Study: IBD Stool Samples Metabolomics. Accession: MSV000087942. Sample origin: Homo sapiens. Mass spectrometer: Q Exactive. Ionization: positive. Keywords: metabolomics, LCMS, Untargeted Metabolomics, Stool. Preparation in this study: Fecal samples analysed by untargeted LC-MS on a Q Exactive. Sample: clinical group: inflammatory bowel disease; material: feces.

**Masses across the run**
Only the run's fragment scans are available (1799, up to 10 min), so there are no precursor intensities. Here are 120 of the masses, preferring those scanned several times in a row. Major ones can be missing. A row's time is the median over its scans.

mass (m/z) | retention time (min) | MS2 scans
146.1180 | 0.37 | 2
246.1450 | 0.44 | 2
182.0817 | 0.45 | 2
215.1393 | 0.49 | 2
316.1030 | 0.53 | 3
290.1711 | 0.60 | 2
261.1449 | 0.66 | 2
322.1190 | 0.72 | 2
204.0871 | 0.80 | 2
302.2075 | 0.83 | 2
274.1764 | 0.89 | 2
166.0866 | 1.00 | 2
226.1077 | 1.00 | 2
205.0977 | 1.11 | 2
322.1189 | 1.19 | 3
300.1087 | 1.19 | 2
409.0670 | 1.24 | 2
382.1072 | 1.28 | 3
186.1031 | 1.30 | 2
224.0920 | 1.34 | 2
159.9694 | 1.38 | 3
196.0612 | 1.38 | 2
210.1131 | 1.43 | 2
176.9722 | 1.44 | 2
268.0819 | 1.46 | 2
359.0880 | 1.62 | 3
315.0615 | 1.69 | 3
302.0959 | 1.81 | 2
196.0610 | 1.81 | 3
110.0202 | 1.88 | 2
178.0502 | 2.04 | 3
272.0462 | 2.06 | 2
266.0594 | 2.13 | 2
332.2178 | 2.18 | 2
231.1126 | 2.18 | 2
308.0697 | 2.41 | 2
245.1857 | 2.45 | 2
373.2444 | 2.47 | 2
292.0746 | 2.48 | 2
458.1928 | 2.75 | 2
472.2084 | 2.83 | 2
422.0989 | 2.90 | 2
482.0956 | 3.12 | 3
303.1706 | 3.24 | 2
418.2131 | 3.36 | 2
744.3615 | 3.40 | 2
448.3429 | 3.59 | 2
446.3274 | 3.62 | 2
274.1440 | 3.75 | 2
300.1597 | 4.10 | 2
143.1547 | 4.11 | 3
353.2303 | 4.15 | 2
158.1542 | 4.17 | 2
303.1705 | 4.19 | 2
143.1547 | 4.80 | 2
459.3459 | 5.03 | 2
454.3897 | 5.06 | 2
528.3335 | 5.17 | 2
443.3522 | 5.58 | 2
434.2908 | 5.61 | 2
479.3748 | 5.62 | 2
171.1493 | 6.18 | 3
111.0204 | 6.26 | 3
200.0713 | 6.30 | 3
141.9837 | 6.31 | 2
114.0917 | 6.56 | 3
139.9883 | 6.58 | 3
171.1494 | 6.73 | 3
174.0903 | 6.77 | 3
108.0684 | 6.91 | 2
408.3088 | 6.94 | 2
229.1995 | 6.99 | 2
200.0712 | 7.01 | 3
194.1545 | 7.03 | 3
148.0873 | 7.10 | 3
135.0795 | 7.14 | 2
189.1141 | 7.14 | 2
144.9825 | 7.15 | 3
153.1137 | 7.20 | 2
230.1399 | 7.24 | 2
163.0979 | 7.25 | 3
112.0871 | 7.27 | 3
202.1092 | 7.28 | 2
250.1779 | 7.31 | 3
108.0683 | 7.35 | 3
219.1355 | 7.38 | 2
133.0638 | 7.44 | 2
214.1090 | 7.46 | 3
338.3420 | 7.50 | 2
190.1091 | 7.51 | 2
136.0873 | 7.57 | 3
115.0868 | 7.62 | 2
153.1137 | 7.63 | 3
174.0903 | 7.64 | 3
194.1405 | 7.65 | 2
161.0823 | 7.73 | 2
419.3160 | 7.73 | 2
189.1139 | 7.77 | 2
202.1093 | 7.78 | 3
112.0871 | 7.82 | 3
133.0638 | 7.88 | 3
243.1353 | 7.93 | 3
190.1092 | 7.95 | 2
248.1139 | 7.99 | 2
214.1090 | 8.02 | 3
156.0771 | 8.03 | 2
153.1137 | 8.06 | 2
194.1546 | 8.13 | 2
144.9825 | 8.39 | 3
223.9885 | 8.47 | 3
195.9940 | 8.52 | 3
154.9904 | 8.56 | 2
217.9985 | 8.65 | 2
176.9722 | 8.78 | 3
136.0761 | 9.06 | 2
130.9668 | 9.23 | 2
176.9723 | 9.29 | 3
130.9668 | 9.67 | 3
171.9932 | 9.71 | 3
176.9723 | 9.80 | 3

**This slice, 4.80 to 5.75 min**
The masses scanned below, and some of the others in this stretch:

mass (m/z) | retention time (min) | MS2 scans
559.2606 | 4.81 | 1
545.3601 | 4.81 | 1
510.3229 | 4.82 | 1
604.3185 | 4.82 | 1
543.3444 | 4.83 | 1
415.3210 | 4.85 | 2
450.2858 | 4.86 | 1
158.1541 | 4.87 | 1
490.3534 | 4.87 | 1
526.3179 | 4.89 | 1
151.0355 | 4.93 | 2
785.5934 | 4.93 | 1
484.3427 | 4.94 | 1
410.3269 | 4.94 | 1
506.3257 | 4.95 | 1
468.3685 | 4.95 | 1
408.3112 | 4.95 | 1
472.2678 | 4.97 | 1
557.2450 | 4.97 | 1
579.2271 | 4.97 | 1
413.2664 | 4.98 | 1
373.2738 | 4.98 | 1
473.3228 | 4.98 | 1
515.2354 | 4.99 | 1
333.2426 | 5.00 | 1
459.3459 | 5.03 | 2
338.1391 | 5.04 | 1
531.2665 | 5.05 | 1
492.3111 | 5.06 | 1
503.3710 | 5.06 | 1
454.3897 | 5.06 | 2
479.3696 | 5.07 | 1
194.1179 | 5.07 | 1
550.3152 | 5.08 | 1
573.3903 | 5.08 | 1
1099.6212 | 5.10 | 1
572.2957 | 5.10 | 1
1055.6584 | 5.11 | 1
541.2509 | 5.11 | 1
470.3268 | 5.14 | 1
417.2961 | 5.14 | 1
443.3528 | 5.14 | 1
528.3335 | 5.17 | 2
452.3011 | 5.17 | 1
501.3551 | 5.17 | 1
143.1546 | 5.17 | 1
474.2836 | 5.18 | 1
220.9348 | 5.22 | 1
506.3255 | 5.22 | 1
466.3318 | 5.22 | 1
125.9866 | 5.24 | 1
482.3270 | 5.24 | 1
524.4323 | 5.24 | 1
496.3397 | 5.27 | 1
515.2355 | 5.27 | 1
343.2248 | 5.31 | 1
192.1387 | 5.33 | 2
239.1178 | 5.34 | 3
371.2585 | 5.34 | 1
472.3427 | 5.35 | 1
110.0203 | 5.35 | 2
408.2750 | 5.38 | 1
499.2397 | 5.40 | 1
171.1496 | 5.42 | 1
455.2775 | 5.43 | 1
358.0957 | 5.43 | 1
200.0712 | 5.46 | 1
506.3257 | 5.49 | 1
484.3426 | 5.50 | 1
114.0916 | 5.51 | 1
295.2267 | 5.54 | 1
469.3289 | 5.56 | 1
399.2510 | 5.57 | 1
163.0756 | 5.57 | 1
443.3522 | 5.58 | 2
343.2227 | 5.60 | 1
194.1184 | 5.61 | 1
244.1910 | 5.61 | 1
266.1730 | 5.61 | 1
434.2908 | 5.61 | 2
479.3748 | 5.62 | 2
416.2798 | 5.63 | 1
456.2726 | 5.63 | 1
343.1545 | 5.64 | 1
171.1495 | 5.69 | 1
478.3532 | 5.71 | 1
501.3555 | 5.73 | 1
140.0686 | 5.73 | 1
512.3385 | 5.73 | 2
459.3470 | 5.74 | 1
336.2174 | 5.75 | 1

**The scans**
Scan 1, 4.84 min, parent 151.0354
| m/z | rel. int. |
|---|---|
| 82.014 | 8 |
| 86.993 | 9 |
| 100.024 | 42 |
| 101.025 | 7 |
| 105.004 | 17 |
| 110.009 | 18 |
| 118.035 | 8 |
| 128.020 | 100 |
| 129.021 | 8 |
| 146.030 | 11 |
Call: Reads as magnesium adduct ion (MgC5H7N2O2+).

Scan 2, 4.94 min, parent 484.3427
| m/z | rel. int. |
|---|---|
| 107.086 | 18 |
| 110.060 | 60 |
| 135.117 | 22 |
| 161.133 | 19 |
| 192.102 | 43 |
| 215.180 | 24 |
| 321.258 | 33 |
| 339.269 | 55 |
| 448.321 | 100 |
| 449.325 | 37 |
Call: Level 3: related to the [M+H]+ ion of Phe-DCA, CC(CCC(=O)NC(Cc1ccccc1)C(=O)O)C1CCC2C3CCC4CC(O)CCC4(C)C3CC(O)C12C, with -C3H4O (-56.0262 Da). That gives C30H45NO4 ([M+H]+). The link is tentative.
Peak assignments:
- 448.321 = C30H42NO2+ (loss of 2 H2O)
- 339.269 = C24H35O+ (loss of C6H11NO3)
- 321.258 = C24H33+ (loss of C6H13NO4)
- 215.180 = C16H23+
- 192.102 = C11H14NO2+
- 161.133 = C12H17+
- 135.117 = C10H15+
- 110.060 = C6H8NO+
- 107.086 = C8H11+

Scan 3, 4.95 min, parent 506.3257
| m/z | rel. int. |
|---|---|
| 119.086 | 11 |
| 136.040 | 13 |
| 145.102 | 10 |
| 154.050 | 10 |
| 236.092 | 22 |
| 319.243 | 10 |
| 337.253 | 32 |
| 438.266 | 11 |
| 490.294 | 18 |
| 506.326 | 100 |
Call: Elutes with scan 2, and the two masses fit one molecule, C30H45NO4, as [M+H]+ there and [M+Na]+ here. Going by this scan only: Ion formula probably C27H49KNO5+. Another ion of the same compound would help confirm this.
Peak assignments:
- 506.326 = C27H49KNO5+ precursor
- 490.294 = C26H45KNO5+ (loss of CH4)
- 337.253 = C24H33O+
- 319.243 = C24H31+
- 154.050 = C7H8NO3+
- 145.102 = C11H13+
- 136.040 = C7H6NO2+
- 119.086 = C9H11+

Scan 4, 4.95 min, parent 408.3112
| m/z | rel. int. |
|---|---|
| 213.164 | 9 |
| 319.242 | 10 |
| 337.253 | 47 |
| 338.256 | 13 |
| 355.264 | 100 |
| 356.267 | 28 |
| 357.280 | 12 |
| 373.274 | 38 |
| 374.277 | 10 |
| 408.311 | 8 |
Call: [M+NH4]+ of C24H38O4; a weak lead is 7alpha-hydroxy-3-oxo-5beta-cholan-24-oate, CC(CCC(=O)O)C1CCC2C3C(O)CC4CC(=O)CCC4(C)C3CCC12C or something close to it. Class: Steroids and steroid derivatives.
Possible structures for C24H38O4 [M+NH4]+ (probability):
- 7alpha-hydroxy-3-oxo-5beta-cholan-24-oate, CC(CCC(=O)O)C1CCC2C3C(O)CC4CC(=O)CCC4(C)C3CCC12C, p=42%
- 12alpha-hydroxy-3-oxo-5beta-cholan-24-oate, CC(CCC(=O)O)C1CCC2C3CCC4CC(=O)CCC4(C)C3CC(O)C12C, p=24%
- 3beta-Hydroxy-11-oxo-5beta-cholan-24-oic Acid, CC(CCC(=O)O)C1CCC2C3CCC4CC(O)CCC4(C)C3C(=O)CC12C, p=6%
- CC(CCC(=O)O)C1CCC2C3CC(=O)C4CC(O)CCC4(C)C3CCC12C, p=5%
- other, p=23%
Peak assignments:
- 408.311 = C24H42NO4+ precursor
- 373.274 = C24H37O3+ (loss of H2O + NH3)
- 355.264 = C24H35O2+ (loss of 2 H2O + NH3)
- 337.253 = C24H33O+
- 319.242 = C24H31+
- 213.164 = C16H21+

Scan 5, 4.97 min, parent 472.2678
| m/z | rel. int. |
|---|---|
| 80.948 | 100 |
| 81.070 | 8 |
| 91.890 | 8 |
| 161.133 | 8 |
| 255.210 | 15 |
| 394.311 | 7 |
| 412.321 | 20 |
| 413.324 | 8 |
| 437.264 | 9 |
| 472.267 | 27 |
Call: The ion is C25H39NNaO6+. Another ion of the same compound would help confirm this. Much of the strong signal is not assigned to this ion.

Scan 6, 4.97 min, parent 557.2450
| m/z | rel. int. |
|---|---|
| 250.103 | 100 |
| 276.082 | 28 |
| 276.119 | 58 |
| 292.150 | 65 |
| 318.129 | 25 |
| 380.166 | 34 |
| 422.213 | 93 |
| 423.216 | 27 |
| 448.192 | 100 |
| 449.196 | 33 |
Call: [M+H]+ of C33H33FN2O5; a weak lead is O-Hydroxyatorvastatin lactone, CC(C)c1c(C(=O)Nc2ccccc2O)c(-c2ccccc2)c(-c2ccc(F)cc2)n1CCC1CC(O)CC(=O)O1 or something close to it. Class: Pyrroles.
Possible structures for C33H33FN2O5 [M+H]+ (probability):
- O-Hydroxyatorvastatin lactone, CC(C)c1c(C(=O)Nc2ccccc2O)c(-c2ccccc2)c(-c2ccc(F)cc2)n1CCC1CC(O)CC(=O)O1, p=15%
- P-Hydroxyatorvastatin lactone, CC(C)c1c(C(=O)Nc2ccc(O)cc2)c(-c2ccccc2)c(-c2ccc(F)cc2)n1CCC1CC(O)CC(=O)O1, p=9%
- other, p=76%
Peak assignments:
- 292.150 = C20H19FN+
- 276.119 = C19H15FN+
- 276.082 = C18H11FNO+
- 250.103 = C17H13FN+

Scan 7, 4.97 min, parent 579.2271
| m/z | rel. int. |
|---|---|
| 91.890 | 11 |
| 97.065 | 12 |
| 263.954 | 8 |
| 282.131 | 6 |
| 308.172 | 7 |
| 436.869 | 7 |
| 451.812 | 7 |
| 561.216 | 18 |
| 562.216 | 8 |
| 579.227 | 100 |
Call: Elutes with scan 6, and the two masses fit one molecule, C33H33FN2O5, as [M+H]+ there and [M+Na]+ here. The ion is then C33H33FN2NaO5+.

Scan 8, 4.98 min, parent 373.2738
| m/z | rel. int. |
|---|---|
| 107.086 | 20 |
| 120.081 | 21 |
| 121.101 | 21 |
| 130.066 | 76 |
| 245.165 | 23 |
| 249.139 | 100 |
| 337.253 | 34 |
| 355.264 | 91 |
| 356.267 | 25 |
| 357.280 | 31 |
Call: Comes out with scan 4, and together they fit one molecule, C24H38O4, as [M+NH4]+ there and [M+H-H2O]+ here. Going by this scan only: Precursor loses H2O to 355.264, 2 H2O to 337.253. Low-mass fragments fit 130.066 C9H8N+, 121.101 C9H13+, 120.081 C8H10N+, 107.086 C8H11+.

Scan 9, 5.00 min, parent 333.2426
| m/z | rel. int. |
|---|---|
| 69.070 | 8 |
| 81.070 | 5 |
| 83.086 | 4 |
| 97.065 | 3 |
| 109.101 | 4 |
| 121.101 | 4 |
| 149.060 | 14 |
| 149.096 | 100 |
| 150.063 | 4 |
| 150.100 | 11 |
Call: Likely formula C21H32O3 ([M+H]+, ion C21H33O3+).
Possible structures for C21H32O3 [M+H]+ (probability):
- 14-(furan-3-yl)-3,7,11-trimethyltetradeca-8,10-dienoic acid, CC(=CC=CC(C)CCCC(C)CC(=O)O)CCCc1ccoc1, p=15%
- Cc1cc(C)c2c(c1C)OC(C)(CCCC(C)CCC(=O)O)CC2 (in silico), p=14%
- Cc1c(C)c2c(c(C)c1CC(=O)O)CCC(C)(CCCC(C)C)O2, p=7%
- other, p=64%
Peak assignments:
- 149.096 = C10H13O+ (loss of C11H20O2)
- 149.060 = C9H9O2+ (loss of C12H24O)
- 121.101 = C9H13+
- 81.070 = C6H9+
- 69.070 = C5H9+

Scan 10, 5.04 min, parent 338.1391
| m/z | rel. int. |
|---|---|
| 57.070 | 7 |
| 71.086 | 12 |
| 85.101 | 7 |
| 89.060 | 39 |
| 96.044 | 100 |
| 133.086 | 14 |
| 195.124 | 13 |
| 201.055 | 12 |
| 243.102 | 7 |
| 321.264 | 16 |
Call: Ion formula probably C20H20NO4+.
Peak assignments:
- 243.102 = C15H15O3+ (loss of C5H5NO)
- 201.055 = C12H9O3+ (loss of C8H11NO)
- 96.044 = C5H6NO+
- 85.101 = C6H13+
- 71.086 = C5H11+
- 57.070 = C4H9+

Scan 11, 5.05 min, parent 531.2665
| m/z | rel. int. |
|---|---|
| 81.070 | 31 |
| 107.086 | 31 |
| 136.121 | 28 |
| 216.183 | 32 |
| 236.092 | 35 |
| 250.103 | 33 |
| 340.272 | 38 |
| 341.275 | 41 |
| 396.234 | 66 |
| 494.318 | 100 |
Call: Likely formula C32H35FN2O4 ([M+H]+, ion C32H36FN2O4+). A better scan would help confirm this.
Possible structures for C32H35FN2O4 [M+H]+ (probability):
- CC(O)CC(O)CCn1c(-c2ccc(F)cc2)c(-c2ccccc2)c(C(=O)Nc2ccc(O)cc2)c1C(C)C (in silico), p=11%
- CC(O)CC(O)CCn1c(-c2ccc(F)cc2)c(-c2ccccc2)c(C(=O)Nc2ccccc2O)c1C(C)C (in silico), p=6%
- other, p=83%
Peak assignments:
- 250.103 = C17H13FN+
- 236.092 = C12H14NO4+
- 107.086 = C8H11+
- 81.070 = C6H9+

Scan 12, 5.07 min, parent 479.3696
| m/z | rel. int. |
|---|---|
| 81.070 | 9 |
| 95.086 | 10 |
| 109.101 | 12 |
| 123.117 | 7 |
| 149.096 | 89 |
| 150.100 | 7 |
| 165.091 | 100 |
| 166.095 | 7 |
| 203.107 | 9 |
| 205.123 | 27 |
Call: The ion is best explained as C24H51N2O7+.
Peak assignments:
- 205.123 = C13H17O2+
- 203.107 = C13H15O2+
- 165.091 = C10H13O2+
- 149.096 = C10H13O+
- 123.117 = C9H15+
- 109.101 = C8H13+
- 95.086 = C7H11+
- 81.070 = C6H9+

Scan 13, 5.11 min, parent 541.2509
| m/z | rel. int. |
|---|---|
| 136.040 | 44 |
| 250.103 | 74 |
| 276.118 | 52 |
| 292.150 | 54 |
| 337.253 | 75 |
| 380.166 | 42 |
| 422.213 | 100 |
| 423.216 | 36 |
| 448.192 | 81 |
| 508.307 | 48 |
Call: Likely formula C33H33FN2O4 ([M+H]+, ion C33H34FN2O4+).
Possible structures for C33H33FN2O4 [M+H]+ (probability):
- atorvastatin lactone, CC(C)c1c(C(=O)Nc2ccccc2)c(-c2ccccc2)c(-c2ccc(F)cc2)n1CCC1CC(O)CC(=O)O1, p=28%
- CC(C)c1c(C(=O)Nc2ccccc2)c(-c2ccccc2)c(-c2ccc(F)cc2)n1CCC(O)CC=CC(=O)O, p=19%
- other, p=53%
Peak assignments:
- 292.150 = C20H19FN+
- 276.118 = C19H15FN+
- 250.103 = C17H13FN+
- 136.040 = C7H6NO2+

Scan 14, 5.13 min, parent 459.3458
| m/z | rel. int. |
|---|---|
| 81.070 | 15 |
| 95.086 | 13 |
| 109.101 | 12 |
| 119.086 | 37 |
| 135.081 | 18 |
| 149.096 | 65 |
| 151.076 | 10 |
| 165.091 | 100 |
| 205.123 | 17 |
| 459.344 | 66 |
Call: Low-mass fragments fit 165.091 C10H13O2+, 151.076 C9H11O2+, 149.096 C10H13O+, 135.081 C9H11O+, 119.086 C9H11+, 109.101 C8H13+, 95.086 C7H11+, 81.070 C6H9+.

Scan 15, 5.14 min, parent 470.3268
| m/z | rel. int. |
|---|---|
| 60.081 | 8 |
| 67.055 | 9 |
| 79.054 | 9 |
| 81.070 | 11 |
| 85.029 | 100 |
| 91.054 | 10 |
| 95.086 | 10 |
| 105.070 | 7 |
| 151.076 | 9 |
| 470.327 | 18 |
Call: The ion is C29H44NO4+. Class: Fatty Acyls.
Peak assignments:
- 470.327 = C29H44NO4+ precursor
- 151.076 = C9H11O2+
- 105.070 = C8H9+
- 95.086 = C7H11+
- 91.054 = C7H7+
- 85.029 = C4H5O2+
- 81.070 = C6H9+
- 79.054 = C6H7+
- 67.055 = C5H7+
- 60.081 = C3H10N+

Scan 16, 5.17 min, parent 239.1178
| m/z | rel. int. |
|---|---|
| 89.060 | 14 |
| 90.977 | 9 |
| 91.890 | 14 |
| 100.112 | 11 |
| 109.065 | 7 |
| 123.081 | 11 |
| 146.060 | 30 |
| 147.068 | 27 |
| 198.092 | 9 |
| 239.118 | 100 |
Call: Ion formula probably C15H15N2O+. A better scan would help confirm this.
Peak assignments:
- 239.118 = C15H15N2O+ precursor
- 198.092 = C13H12NO+ (loss of C2H3N)
- 147.068 = C9H9NO+•
- 146.060 = C9H8NO+ (loss of C6H7N)
- 123.081 = C8H11O+ (loss of C7H4N2)
- 109.065 = C7H9O+ (loss of C8H6N2)

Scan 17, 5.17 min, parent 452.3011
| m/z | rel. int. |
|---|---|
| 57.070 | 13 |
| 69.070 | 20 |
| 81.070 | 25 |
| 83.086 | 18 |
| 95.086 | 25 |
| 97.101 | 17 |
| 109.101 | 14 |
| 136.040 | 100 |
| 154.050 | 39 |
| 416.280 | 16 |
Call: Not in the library, but it fragments like a known compound (CC(CCC(=O)O)C1CCC2C3C(O)CC4CC(Nc5c(O)cccc5C(=O)O)CCC4(C)C3CCC12C) offset by -76.0313 = -C6H4. Formula C25H41NO6, [M+H]+. The link is tentative.
Peak assignments:
- 154.050 = C7H8NO3+
- 136.040 = C7H6NO2+
- 109.101 = C8H13+
- 97.101 = C7H13+
- 95.086 = C7H11+
- 83.086 = C6H11+
- 81.070 = C6H9+
- 69.070 = C5H9+
- 57.070 = C4H9+

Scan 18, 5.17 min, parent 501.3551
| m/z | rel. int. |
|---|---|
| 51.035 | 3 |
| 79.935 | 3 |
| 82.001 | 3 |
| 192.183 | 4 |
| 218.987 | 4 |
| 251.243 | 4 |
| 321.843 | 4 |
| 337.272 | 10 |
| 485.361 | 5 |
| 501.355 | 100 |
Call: The ion is C29H50NaO5+. Another ion of the same compound would help confirm this.

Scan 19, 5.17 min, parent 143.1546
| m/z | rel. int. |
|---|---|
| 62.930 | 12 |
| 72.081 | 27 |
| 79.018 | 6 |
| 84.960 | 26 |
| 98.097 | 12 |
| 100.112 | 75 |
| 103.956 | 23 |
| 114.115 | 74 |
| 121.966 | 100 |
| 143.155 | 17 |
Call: Likely formula C8H18N2 ([M+H]+, ion C8H19N2+).
Peak assignments:
- 143.155 = C8H19N2+ precursor
- 100.112 = C6H14N+ (loss of C2H5N)
- 98.097 = C6H12N+ (loss of C2H7N)
- 72.081 = C4H10N+ (loss of C4H9N)

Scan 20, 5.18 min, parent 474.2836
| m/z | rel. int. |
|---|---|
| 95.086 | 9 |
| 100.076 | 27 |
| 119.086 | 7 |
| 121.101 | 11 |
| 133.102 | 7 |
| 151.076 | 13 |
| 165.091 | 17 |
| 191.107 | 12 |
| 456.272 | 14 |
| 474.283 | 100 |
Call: Comes out with scan 17, and together they fit one molecule, C25H41NO6, as [M+H]+ there and [M+Na]+ here. That would make the ion C25H41NNaO6+.
Peak assignments:
- 474.283 = C25H41NNaO6+ precursor
- 456.272 = C25H39NNaO5+ (loss of H2O)
- 191.107 = C12H15O2+
- 165.091 = C10H13O2+
- 151.076 = C9H11O2+
- 133.102 = C10H13+
- 121.101 = C9H13+
- 119.086 = C9H11+
- 100.076 = C5H10NO+
- 95.086 = C7H11+

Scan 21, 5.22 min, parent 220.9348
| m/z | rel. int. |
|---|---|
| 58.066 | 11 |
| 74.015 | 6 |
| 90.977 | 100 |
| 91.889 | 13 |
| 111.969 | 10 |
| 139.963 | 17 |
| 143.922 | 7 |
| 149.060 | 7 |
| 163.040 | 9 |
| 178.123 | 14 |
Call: Reads as inorganic or metal-containing ion.

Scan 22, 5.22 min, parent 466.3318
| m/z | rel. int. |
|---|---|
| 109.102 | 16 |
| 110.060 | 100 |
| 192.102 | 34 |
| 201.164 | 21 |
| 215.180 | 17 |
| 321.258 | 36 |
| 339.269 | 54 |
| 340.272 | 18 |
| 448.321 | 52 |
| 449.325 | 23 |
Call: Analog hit: Phe-DCA | CC(CCC(=O)NC(Cc1ccccc1)C(=O)O)C1CCC2C3CCC4CC(O)CCC4(C)C3CC(O)C12C | [M+H-H2O]+ | delta -56.0262 | -C3H4O. That gives C30H44NO3+. The formula is firmer than the structure.
Peak assignments:
- 448.321 = C30H42NO2+ (loss of H2O)
- 339.269 = C24H35O+ (loss of C6H9NO2)
- 321.258 = C24H33+ (loss of C6H11NO3)
- 215.180 = C16H23+
- 201.164 = C15H21+
- 192.102 = C11H14NO2+
- 110.060 = C6H8NO+
- 109.102 = C8H13+

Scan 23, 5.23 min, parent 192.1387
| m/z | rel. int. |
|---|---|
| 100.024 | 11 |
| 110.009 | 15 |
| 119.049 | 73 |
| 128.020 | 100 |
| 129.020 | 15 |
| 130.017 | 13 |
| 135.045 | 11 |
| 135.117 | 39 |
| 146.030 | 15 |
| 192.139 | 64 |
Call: Ion formula probably C12H18NO+. Much of the strong signal is not assigned to this ion.

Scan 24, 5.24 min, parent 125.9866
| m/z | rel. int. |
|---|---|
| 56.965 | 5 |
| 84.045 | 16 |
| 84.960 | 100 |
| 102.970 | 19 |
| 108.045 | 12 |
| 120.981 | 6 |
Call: Reads as calcium adduct ion (CaC3H4NO2+).

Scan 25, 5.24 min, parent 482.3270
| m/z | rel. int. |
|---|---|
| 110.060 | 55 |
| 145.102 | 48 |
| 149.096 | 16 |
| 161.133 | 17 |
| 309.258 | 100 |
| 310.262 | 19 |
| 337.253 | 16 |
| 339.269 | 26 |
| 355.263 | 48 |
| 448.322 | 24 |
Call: Likely formula C30H43NO4 ([M+H]+, ion C30H44NO4+). Class: Steroids and steroid derivatives.
Possible structures for C30H43NO4 [M+H]+ (probability):
- CC(CCC(=O)Nc1ccccc1O)C1CCC2C3CCC4CC(O)CCC4(C)C3CC(=O)C12C (in silico), p=7%
- CC(CCC(=O)Nc1ccc(O)cc1)C1CCC2C3CCC4CC(O)CCC4(C)C3CC(=O)C12C (in silico), p=6%
- other, p=87%
Peak assignments:
- 355.263 = C24H35O2+ (loss of C6H9NO2)
- 339.269 = C24H35O+ (loss of C6H9NO3)
- 337.253 = C24H33O+ (loss of C6H11NO3)
- 309.258 = C23H33+ (loss of C7H11NO4)
- 161.133 = C12H17+
- 149.096 = C10H13O+
- 145.102 = C11H13+
- 110.060 = C6H8NO+

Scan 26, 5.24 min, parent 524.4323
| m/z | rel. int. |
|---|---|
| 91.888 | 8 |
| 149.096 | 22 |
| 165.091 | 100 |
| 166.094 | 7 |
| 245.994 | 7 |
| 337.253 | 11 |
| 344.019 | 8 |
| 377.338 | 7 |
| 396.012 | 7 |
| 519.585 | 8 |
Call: Likely formula C31H54O5 ([M+NH4]+, ion C31H58NO5+). A better scan would help confirm this.
Peak assignments:
- 165.091 = C10H13O2+
- 149.096 = C10H13O+

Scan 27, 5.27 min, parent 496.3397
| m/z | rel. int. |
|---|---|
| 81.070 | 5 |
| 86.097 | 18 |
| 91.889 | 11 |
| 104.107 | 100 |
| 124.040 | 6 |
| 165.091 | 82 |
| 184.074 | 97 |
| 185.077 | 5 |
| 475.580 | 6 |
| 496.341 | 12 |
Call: [M+H]+ of LPC 16:0, C24H50NO7P (rule-based lipid annotation).
Peak assignments:
- 496.341 = C24H51NO7P+ precursor
- 184.074 = C5H15NO4P+
- 165.091 = C10H13O2+
- 124.040 = C6H6NO2+
- 104.107 = C5H14NO+
- 86.097 = C5H12N+
- 81.070 = C6H9+

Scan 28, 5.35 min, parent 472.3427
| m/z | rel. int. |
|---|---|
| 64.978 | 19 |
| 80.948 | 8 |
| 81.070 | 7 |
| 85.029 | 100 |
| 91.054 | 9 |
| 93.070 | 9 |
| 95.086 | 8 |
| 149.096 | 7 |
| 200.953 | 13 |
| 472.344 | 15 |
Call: Ion formula probably C29H46NO4+.
Peak assignments:
- 472.344 = C29H46NO4+ precursor
- 149.096 = C10H13O+
- 95.086 = C7H11+
- 93.070 = C7H9+
- 91.054 = C7H7+
- 85.029 = C4H5O2+
- 81.070 = C6H9+

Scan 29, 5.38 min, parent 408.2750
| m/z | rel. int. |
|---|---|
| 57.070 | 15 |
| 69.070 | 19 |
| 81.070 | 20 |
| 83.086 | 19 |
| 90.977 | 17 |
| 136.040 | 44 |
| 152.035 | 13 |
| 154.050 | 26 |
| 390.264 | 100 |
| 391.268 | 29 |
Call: The ion is C23H38NO5+. Class: Benzene and substituted derivatives.
Peak assignments:
- 390.264 = C23H36NO4+ (loss of H2O)
- 154.050 = C7H8NO3+
- 152.035 = C7H6NO3+
- 136.040 = C7H6NO2+
- 83.086 = C6H11+
- 81.070 = C6H9+
- 69.070 = C5H9+
- 57.070 = C4H9+

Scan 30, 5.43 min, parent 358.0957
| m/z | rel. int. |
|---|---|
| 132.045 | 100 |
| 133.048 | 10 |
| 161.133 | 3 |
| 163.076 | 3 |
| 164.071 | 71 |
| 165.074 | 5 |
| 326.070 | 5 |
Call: [M+H]+ of C18H16ClN3O3, probably COC(=O)Nc1ccccc1COc1ccn(-c2ccc(Cl)cc2)n1.
Possible structures for C18H16ClN3O3 [M+H]+ (probability):
- COC(=O)Nc1ccccc1COc1ccn(-c2ccc(Cl)cc2)n1, p=73%
- other, p=27%
Peak assignments:
- 326.070 = C17H13ClN3O2+ (loss of CH4O)
- 164.071 = C9H10NO2+ from *Cc1ccccc1NC(=O)OC
- 132.045 = C8H6NO+

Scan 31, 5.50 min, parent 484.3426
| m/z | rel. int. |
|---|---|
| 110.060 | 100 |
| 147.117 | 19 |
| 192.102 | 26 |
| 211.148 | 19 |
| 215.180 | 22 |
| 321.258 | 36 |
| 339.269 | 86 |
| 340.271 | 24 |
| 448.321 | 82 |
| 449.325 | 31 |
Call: Level 3: related to the [M+H]+ ion of Phe-DCA, CC(CCC(=O)NC(Cc1ccccc1)C(=O)O)C1CCC2C3CCC4CC(O)CCC4(C)C3CC(O)C12C, with -C3H4O (-56.0262 Da). So [M+H]+ of C30H45NO4. Treat the relationship as a lead only.
Peak assignments:
- 448.321 = C30H42NO2+ (loss of 2 H2O)
- 339.269 = C24H35O+ (loss of C6H11NO3)
- 321.258 = C24H33+ (loss of C6H13NO4)
- 215.180 = C16H23+
- 211.148 = C16H19+
- 192.102 = C11H14NO2+
- 147.117 = C11H15+
- 110.060 = C6H8NO+

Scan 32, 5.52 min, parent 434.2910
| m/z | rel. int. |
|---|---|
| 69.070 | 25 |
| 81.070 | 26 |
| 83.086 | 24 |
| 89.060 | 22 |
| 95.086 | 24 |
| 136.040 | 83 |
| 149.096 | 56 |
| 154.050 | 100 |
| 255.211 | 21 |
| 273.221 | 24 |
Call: The ion is C25H40NO5+. Class: Benzene and substituted derivatives.
Peak assignments:
- 273.221 = C19H29O+ (loss of C6H11NO4)
- 255.211 = C19H27+ (loss of C6H13NO5)
- 154.050 = C7H8NO3+
- 149.096 = C10H13O+
- 136.040 = C7H6NO2+
- 95.086 = C7H11+
- 83.086 = C6H11+
- 81.070 = C6H9+
- 69.070 = C5H9+

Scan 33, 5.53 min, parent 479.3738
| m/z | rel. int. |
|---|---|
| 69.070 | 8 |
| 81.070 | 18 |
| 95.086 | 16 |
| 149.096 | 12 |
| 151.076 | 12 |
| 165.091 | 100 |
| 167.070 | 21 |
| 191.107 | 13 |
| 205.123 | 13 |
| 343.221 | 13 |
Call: Likely formula C29H50O5 ([M+H]+, ion C29H51O5+).
Peak assignments:
- 205.123 = C13H17O2+
- 191.107 = C12H15O2+
- 167.070 = C9H11O3+
- 165.091 = C10H13O2+
- 151.076 = C9H11O2+
- 149.096 = C10H13O+
- 95.086 = C7H11+
- 81.070 = C6H9+
- 69.070 = C5H9+

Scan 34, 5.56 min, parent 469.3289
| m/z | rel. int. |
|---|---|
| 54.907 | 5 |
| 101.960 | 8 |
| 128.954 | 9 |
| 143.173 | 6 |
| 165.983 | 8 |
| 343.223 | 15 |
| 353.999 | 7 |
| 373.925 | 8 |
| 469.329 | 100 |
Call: Ion formula probably C28H46NaO4+. Another ion of the same compound would help confirm this.

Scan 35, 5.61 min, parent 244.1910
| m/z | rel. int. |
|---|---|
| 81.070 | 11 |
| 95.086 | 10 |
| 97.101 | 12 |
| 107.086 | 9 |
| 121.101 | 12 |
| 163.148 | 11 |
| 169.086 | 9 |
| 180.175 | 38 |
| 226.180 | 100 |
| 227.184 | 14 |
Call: Likely formula C13H25NO3 ([M+H]+, ion C13H26NO3+). Class: Fatty Acyls.
Possible structures for C13H25NO3 [M+H]+ (probability):
- 13-amino-13-oxotridecanoic acid, NC(=O)CCCCCCCCCCCC(=O)O (in silico), p=21%
- other, p=79%
Peak assignments:
- 226.180 = C13H24NO2+ (loss of H2O)
- 180.175 = C12H22N+ (loss of CH2O2 + H2O)
- 163.148 = C12H19+
- 121.101 = C9H13+
- 107.086 = C8H11+
- 97.101 = C7H13+ (loss of C6H13NO3)
- 95.086 = C7H11+ (loss of C6H15NO3)
- 81.070 = C6H9+ (loss of C7H17NO3)

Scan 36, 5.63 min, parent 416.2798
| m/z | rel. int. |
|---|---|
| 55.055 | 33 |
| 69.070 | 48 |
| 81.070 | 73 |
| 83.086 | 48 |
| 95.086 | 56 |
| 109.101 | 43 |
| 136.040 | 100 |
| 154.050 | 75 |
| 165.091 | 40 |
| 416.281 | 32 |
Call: Likely formula C25H37NO4 ([M+H]+, ion C25H38NO4+).
Peak assignments:
- 416.281 = C25H38NO4+ precursor
- 165.091 = C10H13O2+
- 154.050 = C7H8NO3+
- 136.040 = C7H6NO2+
- 109.101 = C8H13+
- 95.086 = C7H11+
- 83.086 = C6H11+
- 81.070 = C6H9+
- 69.070 = C5H9+
- 55.055 = C4H7+

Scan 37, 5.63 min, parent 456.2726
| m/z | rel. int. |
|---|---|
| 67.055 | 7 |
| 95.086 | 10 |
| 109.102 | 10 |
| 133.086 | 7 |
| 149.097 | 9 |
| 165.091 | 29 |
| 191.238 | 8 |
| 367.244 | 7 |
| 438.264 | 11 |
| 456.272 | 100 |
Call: Low-mass fragments fit 165.091 C10H13O2+, 149.097 C10H13O+, 133.086 C6H13O3+, 109.102 C8H13+, 95.086 C7H11+, 67.055 C5H7+. Tentative formulas, best first: C22H43KNO6+, score 0.11.

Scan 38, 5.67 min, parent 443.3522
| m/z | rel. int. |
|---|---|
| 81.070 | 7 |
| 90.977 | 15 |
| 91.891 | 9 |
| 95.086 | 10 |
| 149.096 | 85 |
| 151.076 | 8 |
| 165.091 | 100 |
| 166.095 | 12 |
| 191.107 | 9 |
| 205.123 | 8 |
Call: The ion is C29H47O3+.
Peak assignments:
- 205.123 = C13H17O2+
- 191.107 = C12H15O2+
- 165.091 = C10H13O2+
- 151.076 = C9H11O2+
- 149.096 = C10H13O+
- 95.086 = C7H11+
- 81.070 = C6H9+

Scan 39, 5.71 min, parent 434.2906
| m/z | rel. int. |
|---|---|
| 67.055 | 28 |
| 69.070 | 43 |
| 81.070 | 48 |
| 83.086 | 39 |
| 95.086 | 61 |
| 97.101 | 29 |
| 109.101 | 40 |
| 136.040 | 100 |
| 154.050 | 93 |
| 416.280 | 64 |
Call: The ion is C25H40NO5+. Class: Benzene and substituted derivatives.
Peak assignments:
- 416.280 = C25H38NO4+ (loss of H2O)
- 154.050 = C7H8NO3+
- 136.040 = C7H6NO2+
- 109.101 = C8H13+
- 97.101 = C7H13+
- 95.086 = C7H11+
- 83.086 = C6H11+
- 81.070 = C6H9+
- 69.070 = C5H9+
- 67.055 = C5H7+

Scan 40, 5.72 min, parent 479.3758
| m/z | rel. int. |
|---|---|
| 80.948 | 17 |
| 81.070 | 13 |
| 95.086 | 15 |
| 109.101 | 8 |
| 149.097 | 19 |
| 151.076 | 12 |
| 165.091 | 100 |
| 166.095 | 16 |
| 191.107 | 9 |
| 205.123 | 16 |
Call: Likely formula C29H50O5 ([M+H]+, ion C29H51O5+). Class: Prenol lipids.
Peak assignments:
- 205.123 = C13H17O2+
- 191.107 = C12H15O2+
- 165.091 = C10H13O2+
- 151.076 = C9H11O2+
- 149.097 = C10H13O+
- 109.101 = C8H13+
- 95.086 = C7H11+
- 81.070 = C6H9+

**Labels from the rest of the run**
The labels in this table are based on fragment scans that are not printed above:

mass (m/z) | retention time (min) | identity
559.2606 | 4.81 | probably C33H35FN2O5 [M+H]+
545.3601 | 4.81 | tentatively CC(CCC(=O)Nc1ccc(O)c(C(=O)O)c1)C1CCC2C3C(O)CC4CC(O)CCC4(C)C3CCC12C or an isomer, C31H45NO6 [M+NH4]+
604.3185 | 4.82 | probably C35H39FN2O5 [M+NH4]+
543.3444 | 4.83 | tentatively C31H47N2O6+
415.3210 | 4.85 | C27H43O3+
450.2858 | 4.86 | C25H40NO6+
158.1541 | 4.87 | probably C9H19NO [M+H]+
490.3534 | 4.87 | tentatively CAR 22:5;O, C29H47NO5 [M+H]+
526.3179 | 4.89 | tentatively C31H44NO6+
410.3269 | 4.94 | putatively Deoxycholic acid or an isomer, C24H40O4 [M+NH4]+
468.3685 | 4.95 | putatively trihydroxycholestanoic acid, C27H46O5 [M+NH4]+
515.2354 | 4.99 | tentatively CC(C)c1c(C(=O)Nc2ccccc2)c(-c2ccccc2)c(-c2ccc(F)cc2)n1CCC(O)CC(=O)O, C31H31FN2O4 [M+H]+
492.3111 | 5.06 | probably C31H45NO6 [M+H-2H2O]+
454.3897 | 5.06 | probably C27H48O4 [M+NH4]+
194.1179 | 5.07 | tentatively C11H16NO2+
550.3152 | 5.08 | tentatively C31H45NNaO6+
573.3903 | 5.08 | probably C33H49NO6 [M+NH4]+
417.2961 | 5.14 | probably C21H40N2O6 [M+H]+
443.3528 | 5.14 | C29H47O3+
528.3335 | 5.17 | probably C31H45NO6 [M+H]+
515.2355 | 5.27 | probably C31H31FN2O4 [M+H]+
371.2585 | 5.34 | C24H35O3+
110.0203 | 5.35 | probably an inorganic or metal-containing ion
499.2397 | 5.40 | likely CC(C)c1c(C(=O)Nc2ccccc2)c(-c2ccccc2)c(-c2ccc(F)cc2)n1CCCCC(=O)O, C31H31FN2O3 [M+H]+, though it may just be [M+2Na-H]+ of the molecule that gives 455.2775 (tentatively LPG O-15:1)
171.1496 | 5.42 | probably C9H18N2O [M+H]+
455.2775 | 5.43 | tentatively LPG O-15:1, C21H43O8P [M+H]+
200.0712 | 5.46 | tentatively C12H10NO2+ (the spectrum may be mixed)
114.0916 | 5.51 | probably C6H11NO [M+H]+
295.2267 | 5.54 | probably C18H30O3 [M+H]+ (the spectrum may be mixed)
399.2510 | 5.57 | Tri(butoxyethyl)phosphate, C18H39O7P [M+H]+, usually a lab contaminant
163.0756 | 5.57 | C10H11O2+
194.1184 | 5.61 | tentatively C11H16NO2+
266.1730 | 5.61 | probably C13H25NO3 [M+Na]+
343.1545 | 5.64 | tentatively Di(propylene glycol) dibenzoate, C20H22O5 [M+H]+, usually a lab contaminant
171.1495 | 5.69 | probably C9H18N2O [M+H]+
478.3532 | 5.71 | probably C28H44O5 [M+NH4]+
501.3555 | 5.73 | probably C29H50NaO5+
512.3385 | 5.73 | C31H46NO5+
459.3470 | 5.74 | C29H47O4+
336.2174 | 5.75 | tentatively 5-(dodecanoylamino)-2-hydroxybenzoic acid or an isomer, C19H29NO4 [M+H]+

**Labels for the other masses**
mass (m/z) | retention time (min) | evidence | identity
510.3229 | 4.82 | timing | probably [M+H-H2O]+ of the molecule that gives 545.3601 (C31H45NO6)
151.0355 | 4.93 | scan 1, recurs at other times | probably a magnesium adduct ion (perhaps background, or a peak's tail)
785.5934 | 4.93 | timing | probably [2M+H]+ of the molecule that gives 410.3269 (putatively Deoxycholic acid or an isomer)
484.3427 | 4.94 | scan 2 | probably C30H45NO4 [M+H]+
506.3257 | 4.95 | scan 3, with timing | tentatively C27H49KNO5+, though it may just be [M+Na]+ of the molecule that gives 484.3427 (C30H45NO4)
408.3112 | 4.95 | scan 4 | tentatively 7alpha-hydroxy-3-oxo-5beta-cholan-24-oate or an isomer, C24H38O4 [M+NH4]+
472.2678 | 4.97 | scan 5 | probably C25H39NNaO6+ (the spectrum may be mixed)
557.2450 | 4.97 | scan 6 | tentatively O-Hydroxyatorvastatin lactone or an isomer, C33H33FN2O5 [M+H]+
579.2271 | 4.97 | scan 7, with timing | probably [M+Na]+ of the molecule that gives 557.2450 (tentatively O-Hydroxyatorvastatin lactone or an isomer)
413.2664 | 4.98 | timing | probably [M+Na]+ of the molecule that gives 408.3112 (tentatively 7alpha-hydroxy-3-oxo-5beta-cholan-24-oate or an isomer)
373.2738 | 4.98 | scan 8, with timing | probably [M+H-H2O]+ of the molecule that gives 408.3112 (tentatively 7alpha-hydroxy-3-oxo-5beta-cholan-24-oate or an isomer)
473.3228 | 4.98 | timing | probably [M+Na]+ of the molecule that gives 468.3685 (putatively trihydroxycholestanoic acid)
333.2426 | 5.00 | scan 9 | probably C21H32O3 [M+H]+
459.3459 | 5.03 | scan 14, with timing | probably [M+Na]+ of the molecule that gives 454.3897 (C27H48O4)
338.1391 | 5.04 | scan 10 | tentatively C20H20NO4+
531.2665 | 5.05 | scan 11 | probably C32H35FN2O4 [M+H]+
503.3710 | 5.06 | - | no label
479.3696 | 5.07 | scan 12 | C24H51N2O7+
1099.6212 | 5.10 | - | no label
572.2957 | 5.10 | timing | probably [M+2Na-H]+ of the molecule that gives 528.3335 (C31H45NO6)
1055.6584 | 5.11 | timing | probably [2M+H]+ of the molecule that gives 528.3335 (C31H45NO6)
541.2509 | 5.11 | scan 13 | probably C33H33FN2O4 [M+H]+
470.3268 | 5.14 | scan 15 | C29H44NO4+
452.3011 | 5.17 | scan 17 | probably C25H41NO6 [M+H]+
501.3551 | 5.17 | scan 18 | probably C29H50NaO5+
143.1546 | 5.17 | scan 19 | probably C8H18N2 [M+H]+
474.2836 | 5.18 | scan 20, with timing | probably [M+Na]+ of the molecule that gives 452.3011 (C25H41NO6)
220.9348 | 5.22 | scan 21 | probably an inorganic or metal-containing ion
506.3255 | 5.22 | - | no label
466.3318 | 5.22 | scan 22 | C30H44NO3+
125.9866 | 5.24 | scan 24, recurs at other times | probably a calcium adduct ion (perhaps background, or a peak's tail)
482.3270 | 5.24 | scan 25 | probably C30H43NO4 [M+H]+
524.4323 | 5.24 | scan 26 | probably C31H54O5 [M+NH4]+
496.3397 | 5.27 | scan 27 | LPC 16:0, C24H50NO7P [M+H]+
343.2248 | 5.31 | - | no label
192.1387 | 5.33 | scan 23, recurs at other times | tentatively C12H18NO+ (the spectrum may be mixed) (perhaps background, or a peak's tail)
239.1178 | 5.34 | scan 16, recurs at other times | tentatively C15H15N2O+ (perhaps background, or a peak's tail)
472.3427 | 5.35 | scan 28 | tentatively C29H46NO4+
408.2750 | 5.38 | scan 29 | C23H38NO5+
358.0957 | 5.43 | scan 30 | likely COC(=O)Nc1ccccc1COc1ccn(-c2ccc(Cl)cc2)n1, C18H16ClN3O3 [M+H]+
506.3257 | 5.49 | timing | probably [M+Na]+ of the molecule that gives 484.3426 (C30H45NO4)
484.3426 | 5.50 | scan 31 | probably C30H45NO4 [M+H]+
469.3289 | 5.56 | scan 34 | tentatively C28H46NaO4+
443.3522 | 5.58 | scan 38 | C29H47O3+
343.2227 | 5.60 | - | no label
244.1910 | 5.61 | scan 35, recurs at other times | probably C13H25NO3 [M+H]+ (perhaps background, or a peak's tail)
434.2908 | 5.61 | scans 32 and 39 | C25H40NO5+
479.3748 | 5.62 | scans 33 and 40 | probably C29H50O5 [M+H]+
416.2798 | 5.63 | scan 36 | probably C25H37NO4 [M+H]+
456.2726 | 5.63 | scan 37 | no label
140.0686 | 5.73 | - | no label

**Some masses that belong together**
- At 4.81 min, 2 masses probably come from one molecule, tentatively CC(CCC(=O)Nc1ccc(O)c(C(=O)O)c1)C1CCC2C3C(O)CC4CC(O)CCC4(C)C3CCC12C or an isomer (C31H45NO6): 545.3601 [M+NH4]+ and 510.3229 [M+H-H2O]+.
- At 4.94 min, 2 masses probably come from one molecule, putatively Deoxycholic acid or an isomer (C24H40O4): 410.3269 [M+NH4]+ and 785.5934 [2M+H]+.
- At 4.95 min, 2 masses probably come from one molecule, putatively trihydroxycholestanoic acid (C27H46O5): 468.3685 [M+NH4]+ and 473.3228 [M+Na]+.
- At 4.95 min, 3 masses probably come from one molecule, tentatively 7alpha-hydroxy-3-oxo-5beta-cholan-24-oate or an isomer (C24H38O4): 408.3112 [M+NH4]+, 413.2664 [M+Na]+ and 373.2738 [M+H-H2O]+.
- At 4.97 min, 2 masses probably come from one molecule, tentatively O-Hydroxyatorvastatin lactone or an isomer (C33H33FN2O5): 557.2450 [M+H]+ and 579.2271 [M+Na]+.
- At 5.06 min, 2 masses probably come from one molecule, C27H48O4: 454.3897 [M+NH4]+ and 459.3459 [M+Na]+.
- At 5.17 min, 3 masses probably come from one molecule, C31H45NO6: 528.3335 [M+H]+, 572.2957 [M+2Na-H]+ and 1055.6584 [2M+H]+.
- At 5.17 min, 2 masses probably come from one molecule, C25H41NO6: 452.3011 [M+H]+ and 474.2836 [M+Na]+.
- At 5.50 min, 2 masses probably come from one molecule, C30H45NO4: 484.3426 [M+H]+ and 506.3257 [M+Na]+.